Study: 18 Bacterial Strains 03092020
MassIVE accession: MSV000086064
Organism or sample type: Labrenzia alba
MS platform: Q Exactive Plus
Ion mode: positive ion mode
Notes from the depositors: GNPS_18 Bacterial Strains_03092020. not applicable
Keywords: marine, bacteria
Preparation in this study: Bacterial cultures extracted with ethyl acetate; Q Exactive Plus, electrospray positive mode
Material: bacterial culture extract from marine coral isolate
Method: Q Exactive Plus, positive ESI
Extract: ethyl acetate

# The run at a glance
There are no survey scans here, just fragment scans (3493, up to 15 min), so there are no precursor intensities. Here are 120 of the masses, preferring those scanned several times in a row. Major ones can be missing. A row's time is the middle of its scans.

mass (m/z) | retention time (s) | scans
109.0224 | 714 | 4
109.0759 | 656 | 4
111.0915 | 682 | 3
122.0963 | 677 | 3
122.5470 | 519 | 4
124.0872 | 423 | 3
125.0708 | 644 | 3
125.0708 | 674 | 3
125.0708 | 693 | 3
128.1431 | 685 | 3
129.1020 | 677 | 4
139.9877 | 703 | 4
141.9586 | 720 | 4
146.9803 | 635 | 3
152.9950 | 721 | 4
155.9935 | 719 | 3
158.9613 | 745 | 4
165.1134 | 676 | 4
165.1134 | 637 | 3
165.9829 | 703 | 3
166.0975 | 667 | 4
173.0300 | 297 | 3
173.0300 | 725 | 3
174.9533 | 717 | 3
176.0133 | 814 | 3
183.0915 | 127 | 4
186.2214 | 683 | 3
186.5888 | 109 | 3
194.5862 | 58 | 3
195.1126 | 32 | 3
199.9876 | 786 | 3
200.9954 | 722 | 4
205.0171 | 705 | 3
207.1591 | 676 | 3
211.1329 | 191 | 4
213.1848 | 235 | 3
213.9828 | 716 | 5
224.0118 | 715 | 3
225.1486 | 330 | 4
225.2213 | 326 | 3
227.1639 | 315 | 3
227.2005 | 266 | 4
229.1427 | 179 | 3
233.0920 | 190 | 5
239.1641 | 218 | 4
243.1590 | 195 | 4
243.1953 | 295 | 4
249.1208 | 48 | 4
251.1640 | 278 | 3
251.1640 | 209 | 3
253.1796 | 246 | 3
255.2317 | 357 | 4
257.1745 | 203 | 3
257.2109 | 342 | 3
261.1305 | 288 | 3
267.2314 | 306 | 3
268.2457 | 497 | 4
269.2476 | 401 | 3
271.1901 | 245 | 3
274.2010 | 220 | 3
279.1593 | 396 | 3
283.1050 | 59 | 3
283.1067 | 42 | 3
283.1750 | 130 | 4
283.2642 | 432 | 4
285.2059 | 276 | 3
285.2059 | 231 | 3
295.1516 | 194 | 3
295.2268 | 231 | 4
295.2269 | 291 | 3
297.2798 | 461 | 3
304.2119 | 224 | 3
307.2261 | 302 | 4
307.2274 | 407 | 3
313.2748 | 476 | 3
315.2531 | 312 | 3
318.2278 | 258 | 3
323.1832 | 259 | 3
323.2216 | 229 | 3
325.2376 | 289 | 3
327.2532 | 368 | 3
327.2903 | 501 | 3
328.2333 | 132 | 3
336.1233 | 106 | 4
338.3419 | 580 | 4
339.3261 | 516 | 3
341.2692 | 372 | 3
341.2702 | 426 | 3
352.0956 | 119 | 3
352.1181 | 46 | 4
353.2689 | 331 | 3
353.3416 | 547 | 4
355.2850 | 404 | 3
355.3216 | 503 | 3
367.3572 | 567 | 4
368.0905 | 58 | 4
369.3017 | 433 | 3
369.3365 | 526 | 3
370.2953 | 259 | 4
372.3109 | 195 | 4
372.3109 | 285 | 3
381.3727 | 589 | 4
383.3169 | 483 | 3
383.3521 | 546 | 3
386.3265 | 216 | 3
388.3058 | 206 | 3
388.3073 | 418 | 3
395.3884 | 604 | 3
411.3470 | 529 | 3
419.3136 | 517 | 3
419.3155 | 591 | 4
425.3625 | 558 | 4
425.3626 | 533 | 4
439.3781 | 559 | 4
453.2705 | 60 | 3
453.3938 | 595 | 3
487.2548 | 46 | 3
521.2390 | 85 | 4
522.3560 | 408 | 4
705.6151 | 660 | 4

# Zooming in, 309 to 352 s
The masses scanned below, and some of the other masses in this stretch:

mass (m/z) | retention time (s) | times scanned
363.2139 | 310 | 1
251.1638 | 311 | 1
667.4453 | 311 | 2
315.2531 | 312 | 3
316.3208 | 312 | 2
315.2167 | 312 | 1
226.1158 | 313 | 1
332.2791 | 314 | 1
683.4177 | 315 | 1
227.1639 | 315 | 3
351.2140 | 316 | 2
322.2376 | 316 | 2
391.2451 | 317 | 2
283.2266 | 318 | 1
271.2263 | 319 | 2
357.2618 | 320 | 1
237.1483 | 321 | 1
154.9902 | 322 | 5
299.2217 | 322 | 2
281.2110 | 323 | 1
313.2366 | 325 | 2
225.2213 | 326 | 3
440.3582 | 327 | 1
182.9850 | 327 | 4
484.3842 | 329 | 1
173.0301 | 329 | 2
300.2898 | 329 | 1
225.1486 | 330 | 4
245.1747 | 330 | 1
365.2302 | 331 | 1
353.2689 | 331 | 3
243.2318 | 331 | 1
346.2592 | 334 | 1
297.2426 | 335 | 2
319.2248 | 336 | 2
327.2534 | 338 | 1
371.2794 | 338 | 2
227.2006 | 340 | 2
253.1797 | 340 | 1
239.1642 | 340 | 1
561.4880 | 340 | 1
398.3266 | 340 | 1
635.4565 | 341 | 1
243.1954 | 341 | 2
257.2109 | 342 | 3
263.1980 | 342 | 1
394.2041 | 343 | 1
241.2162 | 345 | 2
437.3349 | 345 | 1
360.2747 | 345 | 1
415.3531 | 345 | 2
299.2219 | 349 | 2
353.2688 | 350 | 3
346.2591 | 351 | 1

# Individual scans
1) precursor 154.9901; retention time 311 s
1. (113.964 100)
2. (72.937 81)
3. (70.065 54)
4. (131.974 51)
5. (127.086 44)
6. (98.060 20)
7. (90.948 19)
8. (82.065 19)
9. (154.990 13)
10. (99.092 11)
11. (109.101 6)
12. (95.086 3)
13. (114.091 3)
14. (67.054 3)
Probably not a sample metabolite as such: iron adduct ion, FeC4H7N2O+.

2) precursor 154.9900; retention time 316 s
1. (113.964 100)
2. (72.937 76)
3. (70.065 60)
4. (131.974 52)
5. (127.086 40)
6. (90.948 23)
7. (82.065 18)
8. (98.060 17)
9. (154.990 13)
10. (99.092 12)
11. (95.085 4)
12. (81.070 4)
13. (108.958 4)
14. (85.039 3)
Probably not a sample metabolite as such: iron adduct ion, FeC4H7N2O+.

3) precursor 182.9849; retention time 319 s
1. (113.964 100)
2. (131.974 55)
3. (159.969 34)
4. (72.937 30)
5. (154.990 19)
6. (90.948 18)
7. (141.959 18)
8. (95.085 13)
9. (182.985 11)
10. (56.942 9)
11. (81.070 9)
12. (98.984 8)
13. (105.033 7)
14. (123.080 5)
Reads as inorganic or metal-containing ion. A better scan would help confirm this.

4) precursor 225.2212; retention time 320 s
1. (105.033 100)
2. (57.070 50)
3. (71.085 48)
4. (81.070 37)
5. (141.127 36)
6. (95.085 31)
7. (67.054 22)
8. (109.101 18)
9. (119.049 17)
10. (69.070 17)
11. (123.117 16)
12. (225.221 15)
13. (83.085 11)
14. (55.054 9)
The ion is C15H29O+.

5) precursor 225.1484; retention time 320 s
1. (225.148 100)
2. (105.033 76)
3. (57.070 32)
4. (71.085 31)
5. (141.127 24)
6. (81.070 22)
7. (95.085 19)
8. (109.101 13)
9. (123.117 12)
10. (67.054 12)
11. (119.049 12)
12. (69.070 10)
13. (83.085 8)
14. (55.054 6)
Fragments: 105.033 C7H5O+, 71.085 C5H11+, 57.070 C4H9+. Ion C13H21O3+, likely [M+H]+ of C13H20O3; structure open.

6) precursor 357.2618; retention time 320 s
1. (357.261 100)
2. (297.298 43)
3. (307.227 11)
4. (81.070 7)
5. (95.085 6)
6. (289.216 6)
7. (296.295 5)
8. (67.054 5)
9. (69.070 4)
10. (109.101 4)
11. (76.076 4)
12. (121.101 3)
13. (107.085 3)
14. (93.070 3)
Best ion formula, uncertain: C18H38NaO5+. Another ion of the same compound would help confirm this.

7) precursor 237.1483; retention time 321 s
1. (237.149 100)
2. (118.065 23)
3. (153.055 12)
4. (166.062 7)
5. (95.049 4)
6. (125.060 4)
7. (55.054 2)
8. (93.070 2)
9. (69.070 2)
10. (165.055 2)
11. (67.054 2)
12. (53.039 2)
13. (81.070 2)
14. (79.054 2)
Assigned ions: 153.055 C8H9O3+, 95.049 C6H7O+. Best ion formula, uncertain: C14H21O3+.
Ranked candidates for C14H20O3 [M+H]+:
- 10% 4-hydroxy-6-(non-8-en-1-yl)-pyran-2-one, C=CCCCCCCCc1cc(O)cc(=O)o1
- 90% not listed

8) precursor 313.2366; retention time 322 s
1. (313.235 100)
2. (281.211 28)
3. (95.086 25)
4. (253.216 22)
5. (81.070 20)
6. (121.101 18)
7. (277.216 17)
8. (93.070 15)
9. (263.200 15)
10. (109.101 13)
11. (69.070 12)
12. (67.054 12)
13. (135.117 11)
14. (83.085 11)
Fragments: 281.211 C17H29O3+, 95.086 C7H11+. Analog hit: Acaranoic acid | CCCCCCCCCCC1CC(C(=O)O)C(C)C(=O)O1 | [M+CH3OH+H]+ | delta -18.0106 | -H2O. 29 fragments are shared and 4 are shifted. Ion formula C18H33O4+. The link is tentative.

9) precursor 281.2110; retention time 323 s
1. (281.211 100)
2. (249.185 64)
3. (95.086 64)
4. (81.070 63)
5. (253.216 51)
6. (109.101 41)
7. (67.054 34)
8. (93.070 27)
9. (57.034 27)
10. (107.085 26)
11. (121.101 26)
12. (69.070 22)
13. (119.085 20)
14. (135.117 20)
Assigned product ions: 249.185 C16H25O2+, 95.086 C7H11+. The ion is C17H29O3+.

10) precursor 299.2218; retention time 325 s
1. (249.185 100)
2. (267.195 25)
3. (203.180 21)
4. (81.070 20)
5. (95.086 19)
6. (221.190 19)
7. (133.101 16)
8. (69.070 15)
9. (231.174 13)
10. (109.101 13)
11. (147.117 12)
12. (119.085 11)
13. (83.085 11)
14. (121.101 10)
Precursor loses CH4O to 267.195. Assigned ions: 267.195 C16H27O3+, 249.185 C16H25O2+, 203.180 C15H23+. A weak lead: FA 16:2;O2 methyl ester, C17H30O4, [M+H]+.

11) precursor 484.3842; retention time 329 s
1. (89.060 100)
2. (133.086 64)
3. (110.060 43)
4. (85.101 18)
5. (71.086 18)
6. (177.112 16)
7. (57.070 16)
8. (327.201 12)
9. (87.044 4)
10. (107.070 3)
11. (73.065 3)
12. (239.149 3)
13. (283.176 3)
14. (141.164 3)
The ion is C24H54NO8+.

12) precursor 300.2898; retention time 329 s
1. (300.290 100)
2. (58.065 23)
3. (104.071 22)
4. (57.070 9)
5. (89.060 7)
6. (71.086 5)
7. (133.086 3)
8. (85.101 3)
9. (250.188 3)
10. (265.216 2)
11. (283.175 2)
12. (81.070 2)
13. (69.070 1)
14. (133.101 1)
The ion is C18H38NO2+.

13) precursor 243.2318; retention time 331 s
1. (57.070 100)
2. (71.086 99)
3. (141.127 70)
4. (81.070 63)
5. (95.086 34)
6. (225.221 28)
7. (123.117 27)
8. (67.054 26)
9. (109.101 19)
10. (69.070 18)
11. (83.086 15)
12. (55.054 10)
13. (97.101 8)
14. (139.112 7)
Fragment formulas: 71.086 C5H11+, 57.070 C4H9+. Ion C15H31O2+, likely [M+H]+ of C15H30O2; structure open.
Ranked candidates for C15H30O2 [M+H]+:
- 6% CCCCCCCCC(=O)CCCCCCO (in silico)
- 4% 2-hydroxypentadecan-7-one, CCCCCCCCC(=O)CCCCC(C)O
- 90% not listed

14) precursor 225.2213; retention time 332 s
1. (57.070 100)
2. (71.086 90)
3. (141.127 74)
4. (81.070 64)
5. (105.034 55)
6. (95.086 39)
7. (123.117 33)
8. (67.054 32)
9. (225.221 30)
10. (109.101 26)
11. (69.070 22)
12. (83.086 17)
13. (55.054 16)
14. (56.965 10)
The ion is C15H29O+.

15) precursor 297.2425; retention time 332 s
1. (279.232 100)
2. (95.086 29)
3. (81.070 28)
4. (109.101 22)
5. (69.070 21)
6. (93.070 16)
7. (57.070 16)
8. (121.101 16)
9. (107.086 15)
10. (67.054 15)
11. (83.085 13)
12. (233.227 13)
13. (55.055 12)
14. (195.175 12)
The ion is C18H33O3+.

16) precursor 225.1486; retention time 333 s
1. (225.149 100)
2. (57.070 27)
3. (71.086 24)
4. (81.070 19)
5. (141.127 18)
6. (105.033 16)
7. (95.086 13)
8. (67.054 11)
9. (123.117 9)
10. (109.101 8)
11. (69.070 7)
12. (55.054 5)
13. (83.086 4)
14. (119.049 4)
The ion is C13H21O3+.

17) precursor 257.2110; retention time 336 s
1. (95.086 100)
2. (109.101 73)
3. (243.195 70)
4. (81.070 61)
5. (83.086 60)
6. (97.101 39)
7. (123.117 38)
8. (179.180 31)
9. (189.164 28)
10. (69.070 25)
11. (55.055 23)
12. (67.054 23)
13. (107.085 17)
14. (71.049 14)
Fragments: 123.117 C9H15+, 109.101 C8H13+, 97.101 C7H13+, 95.086 C7H11+, 83.086 C6H11+, 81.070 C6H9+. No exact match. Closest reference: FA 16:1 ([M+H]+ 255.2319), shifted by +1.9793 (+O -CH2). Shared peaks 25, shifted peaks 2. So [M+H]+ of C15H28O3. The scaffold is a hypothesis.

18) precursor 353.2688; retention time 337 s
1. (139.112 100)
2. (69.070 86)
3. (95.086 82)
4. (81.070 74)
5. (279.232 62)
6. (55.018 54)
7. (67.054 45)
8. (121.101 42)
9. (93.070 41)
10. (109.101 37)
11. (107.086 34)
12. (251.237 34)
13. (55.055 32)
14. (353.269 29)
The ion is C21H37O4+.

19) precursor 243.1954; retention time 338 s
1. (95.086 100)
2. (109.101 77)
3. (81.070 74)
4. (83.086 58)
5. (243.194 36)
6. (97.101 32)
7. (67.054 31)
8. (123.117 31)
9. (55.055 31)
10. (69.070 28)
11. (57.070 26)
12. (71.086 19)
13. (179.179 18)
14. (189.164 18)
Fragment formulas: 109.101 C8H13+, 95.086 C7H11+, 81.070 C6H9+. Ion C14H27O3+, likely [M+H]+ of C14H26O3; structure open. Likely class: Fatty Acyls.

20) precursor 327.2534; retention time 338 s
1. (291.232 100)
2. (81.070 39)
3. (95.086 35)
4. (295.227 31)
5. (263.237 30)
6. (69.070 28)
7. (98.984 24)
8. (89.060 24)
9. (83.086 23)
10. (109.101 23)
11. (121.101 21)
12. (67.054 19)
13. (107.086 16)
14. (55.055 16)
Peaks explained: 291.232 C19H31O2+, 81.070 C6H9+. The ion is C19H35O4+.

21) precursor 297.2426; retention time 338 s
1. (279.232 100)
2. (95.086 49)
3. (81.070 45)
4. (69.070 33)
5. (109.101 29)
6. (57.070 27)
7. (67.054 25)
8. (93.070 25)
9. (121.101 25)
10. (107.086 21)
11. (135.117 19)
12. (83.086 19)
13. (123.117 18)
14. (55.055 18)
The ion is C18H33O3+.

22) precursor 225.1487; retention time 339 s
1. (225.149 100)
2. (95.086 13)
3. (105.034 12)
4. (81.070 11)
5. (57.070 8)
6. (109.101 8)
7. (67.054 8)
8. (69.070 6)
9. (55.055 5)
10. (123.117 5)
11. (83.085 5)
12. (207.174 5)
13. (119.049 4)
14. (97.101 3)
Fragments: 109.101 C8H13+, 105.034 C7H5O+, 95.086 C7H11+, 81.070 C6H9+, 67.054 C5H7+, 57.070 C4H9+. Ion C13H21O3+, likely [M+H]+ of C13H20O3; structure open.

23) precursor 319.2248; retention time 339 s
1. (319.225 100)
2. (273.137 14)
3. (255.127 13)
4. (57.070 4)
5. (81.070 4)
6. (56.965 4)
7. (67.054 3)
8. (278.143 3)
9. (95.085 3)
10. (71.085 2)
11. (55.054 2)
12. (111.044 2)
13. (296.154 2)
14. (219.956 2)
The ion is C18H32NaO3+. Another ion of the same compound would help confirm this.

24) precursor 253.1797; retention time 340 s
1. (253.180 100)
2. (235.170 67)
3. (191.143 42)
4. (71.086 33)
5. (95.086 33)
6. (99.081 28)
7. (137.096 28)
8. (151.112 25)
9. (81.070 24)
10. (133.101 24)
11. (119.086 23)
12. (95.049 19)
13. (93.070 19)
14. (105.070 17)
Assigned product ions: 235.170 C15H23O2+, 191.143 C13H19O+, 95.086 C7H11+, 71.086 C5H11+. Ion C15H25O3+, likely [M+H]+ of C15H24O3; structure open.
Ranked candidates for C15H24O3 [M+H]+:
- 36% 3-Methyl-5-pentyl-2-furanpentanoic acid, CCCCCc1cc(C)c(CCCCC(=O)O)o1
- 4% 5-(4-methyl-5-pentylfuran-2-yl)pentanoic acid, CCCCCc1oc(CCCCC(=O)O)cc1C
- 3% CCCCc1ccc(CCCCCCC(=O)O)o1 (in silico)
- 3% 5-(5-hexylfuran-2-yl)pentanoic acid, CCCCCCc1ccc(CCCCC(=O)O)o1
- 54% not listed

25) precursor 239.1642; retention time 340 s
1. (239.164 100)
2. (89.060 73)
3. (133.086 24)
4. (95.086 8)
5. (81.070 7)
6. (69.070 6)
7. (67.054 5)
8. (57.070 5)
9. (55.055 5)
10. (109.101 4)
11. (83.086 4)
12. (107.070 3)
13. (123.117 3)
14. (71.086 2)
Fragments: 95.086 C7H11+, 81.070 C6H9+, 69.070 C5H9+. The ion is C14H23O3+.

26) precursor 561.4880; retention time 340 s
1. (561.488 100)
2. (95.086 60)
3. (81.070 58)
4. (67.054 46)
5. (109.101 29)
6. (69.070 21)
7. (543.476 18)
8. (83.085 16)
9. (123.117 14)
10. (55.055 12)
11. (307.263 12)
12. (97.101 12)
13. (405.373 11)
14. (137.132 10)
The ion is C36H65O4+.

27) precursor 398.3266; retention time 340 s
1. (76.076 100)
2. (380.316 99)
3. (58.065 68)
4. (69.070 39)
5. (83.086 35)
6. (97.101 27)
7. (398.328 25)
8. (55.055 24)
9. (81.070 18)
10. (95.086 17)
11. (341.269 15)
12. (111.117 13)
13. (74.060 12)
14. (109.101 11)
The ion is C23H44NO4+.

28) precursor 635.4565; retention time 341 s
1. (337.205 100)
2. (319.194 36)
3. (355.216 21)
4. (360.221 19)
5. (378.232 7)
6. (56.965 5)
Formula candidates: C43H59N2O2+, score 0.29.

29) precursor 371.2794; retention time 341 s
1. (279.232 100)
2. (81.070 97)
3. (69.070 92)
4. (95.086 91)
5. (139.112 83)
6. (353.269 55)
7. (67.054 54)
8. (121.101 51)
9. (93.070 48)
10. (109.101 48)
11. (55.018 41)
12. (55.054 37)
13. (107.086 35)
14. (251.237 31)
Precursor loses H2O to 353.269. Assigned product ions: 353.269 C21H37O4+, 279.232 C18H31O2+, 139.112 C9H15O+, 95.086 C7H11+, 81.070 C6H9+, 69.070 C5H9+. The ion is C21H39O5+.

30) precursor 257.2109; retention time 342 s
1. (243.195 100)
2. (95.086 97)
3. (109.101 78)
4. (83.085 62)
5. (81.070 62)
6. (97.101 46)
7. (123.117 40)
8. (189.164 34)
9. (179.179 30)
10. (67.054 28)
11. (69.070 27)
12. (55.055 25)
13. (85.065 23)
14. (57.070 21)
The ion is C15H29O3+.

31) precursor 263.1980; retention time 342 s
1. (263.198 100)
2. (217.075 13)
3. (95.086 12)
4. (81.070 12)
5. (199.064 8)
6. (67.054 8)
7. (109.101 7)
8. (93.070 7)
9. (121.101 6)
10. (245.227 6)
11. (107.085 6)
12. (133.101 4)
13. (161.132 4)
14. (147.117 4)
The ion is C15H28NaO2+. Another ion of the same compound would help confirm this.

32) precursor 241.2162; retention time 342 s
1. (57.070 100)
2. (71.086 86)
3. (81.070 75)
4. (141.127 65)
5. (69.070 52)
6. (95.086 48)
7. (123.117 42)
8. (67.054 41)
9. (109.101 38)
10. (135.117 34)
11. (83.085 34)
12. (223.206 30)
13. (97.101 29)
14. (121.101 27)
Fragments: 81.070 C6H9+, 71.086 C5H11+, 57.070 C4H9+. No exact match. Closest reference: 16-hydroxypalmitic acid, O=C(O)CCCCCCCCCCCCCCCO ([M+H-H2O]+ 255.2319), shifted by -14.0157 (-CH2). (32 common, 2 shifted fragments) Ion formula C15H29O2+. The formula is firmer than the structure.

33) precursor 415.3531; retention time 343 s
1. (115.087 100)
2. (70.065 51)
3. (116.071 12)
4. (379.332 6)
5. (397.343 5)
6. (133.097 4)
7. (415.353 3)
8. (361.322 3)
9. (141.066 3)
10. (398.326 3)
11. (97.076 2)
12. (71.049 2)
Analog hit: 3-hydroxyhexadecanoyl ornithine | CCCCCCCCCCCCCC(O)CC(=O)NC(CCCN)C(=O)O | [M+H]+ | delta +28.0313 | +C2H4. 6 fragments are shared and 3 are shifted. Ion C23H47N2O4+, neutral C23H46N2O4. Treat the relationship as a lead only.

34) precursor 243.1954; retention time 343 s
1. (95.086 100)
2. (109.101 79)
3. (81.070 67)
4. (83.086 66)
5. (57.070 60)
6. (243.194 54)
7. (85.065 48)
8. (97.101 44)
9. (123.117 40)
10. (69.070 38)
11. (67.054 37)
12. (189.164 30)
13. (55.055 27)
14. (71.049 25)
Precursor loses 3 H2O to 189.164. By mass alone: 109.101 C8H13+, 95.086 C7H11+, 83.086 C6H11+, 81.070 C6H9+, 57.070 C4H9+.

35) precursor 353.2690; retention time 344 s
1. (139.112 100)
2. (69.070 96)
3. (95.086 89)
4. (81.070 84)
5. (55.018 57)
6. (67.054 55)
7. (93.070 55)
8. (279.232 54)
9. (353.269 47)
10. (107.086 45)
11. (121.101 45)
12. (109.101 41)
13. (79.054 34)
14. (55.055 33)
Fragment formulas: 139.112 C9H15O+, 95.086 C7H11+, 81.070 C6H9+, 69.070 C5H9+. The ion is C21H37O4+.

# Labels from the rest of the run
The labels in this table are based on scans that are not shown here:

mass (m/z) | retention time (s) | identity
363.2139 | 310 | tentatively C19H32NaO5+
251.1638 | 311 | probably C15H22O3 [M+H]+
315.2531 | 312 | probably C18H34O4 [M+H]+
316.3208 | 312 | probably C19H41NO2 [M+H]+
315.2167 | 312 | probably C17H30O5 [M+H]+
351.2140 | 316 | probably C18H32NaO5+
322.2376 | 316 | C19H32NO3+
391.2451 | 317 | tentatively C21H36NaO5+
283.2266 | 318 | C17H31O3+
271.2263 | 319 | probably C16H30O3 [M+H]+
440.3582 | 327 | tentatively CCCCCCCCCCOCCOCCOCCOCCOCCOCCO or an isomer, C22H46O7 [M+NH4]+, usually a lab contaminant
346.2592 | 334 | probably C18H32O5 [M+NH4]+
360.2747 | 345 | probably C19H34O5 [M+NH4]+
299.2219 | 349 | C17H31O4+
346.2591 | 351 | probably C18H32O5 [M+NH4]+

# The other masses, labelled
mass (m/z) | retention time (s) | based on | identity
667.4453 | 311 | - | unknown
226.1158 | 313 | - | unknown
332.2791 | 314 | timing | probably [M+NH4]+ of the molecule that gives 315.2531 (C18H34O4)
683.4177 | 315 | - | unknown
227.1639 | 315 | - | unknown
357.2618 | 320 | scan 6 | tentatively C18H38NaO5+
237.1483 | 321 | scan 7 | tentatively C14H21O3+
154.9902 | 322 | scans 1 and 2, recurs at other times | probably an iron adduct ion (perhaps background, or a peak's tail)
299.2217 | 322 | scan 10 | tentatively FA 16:2;O2 methyl ester, C17H30O4 [M+H]+
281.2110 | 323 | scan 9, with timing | probably [M+H-H2O]+ of the molecule that gives 299.2217 (tentatively FA 16:2;O2 methyl ester)
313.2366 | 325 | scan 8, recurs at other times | C18H33O4+ (perhaps background, or a peak's tail)
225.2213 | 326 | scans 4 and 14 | C15H29O+
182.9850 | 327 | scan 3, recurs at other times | probably an inorganic or metal-containing ion (perhaps background, or a peak's tail)
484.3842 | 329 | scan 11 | C24H54NO8+
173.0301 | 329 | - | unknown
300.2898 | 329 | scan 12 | C18H38NO2+
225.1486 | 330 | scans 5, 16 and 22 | probably C13H20O3 [M+H]+
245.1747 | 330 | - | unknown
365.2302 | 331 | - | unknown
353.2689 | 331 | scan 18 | C21H37O4+
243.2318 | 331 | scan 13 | probably C15H30O2 [M+H]+
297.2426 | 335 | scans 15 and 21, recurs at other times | C18H33O3+ (perhaps background, or a peak's tail)
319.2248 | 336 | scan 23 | probably C18H32NaO3+
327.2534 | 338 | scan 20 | C19H35O4+
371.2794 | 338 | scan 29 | C21H39O5+
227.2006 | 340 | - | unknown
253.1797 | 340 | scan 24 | probably C15H24O3 [M+H]+
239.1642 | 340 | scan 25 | C14H23O3+
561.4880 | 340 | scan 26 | C36H65O4+
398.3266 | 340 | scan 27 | C23H44NO4+
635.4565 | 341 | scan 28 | unknown
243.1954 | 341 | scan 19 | probably C14H26O3 [M+H]+
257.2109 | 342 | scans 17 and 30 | probably C15H28O3 [M+H]+
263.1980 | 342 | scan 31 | probably C15H28NaO2+
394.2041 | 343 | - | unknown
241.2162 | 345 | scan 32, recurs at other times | C15H29O2+ (perhaps background, or a peak's tail)
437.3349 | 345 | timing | probably [M+Na]+ of the molecule that gives 415.3531 (C23H46N2O4)
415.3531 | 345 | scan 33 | probably C23H46N2O4 [M+H]+
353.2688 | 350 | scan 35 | C21H37O4+

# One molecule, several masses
- At 312 s, 2 masses probably come from one molecule, C18H34O4: 315.2531 [M+H]+ and 332.2791 [M+NH4]+.
- At 322 s, 2 masses probably come from one molecule, tentatively FA 16:2;O2 methyl ester (C17H30O4): 299.2217 [M+H]+ and 281.2110 [M+H-H2O]+.
- At 345 s, 2 masses probably come from one molecule, C23H46N2O4: 415.3531 [M+H]+ and 437.3349 [M+Na]+.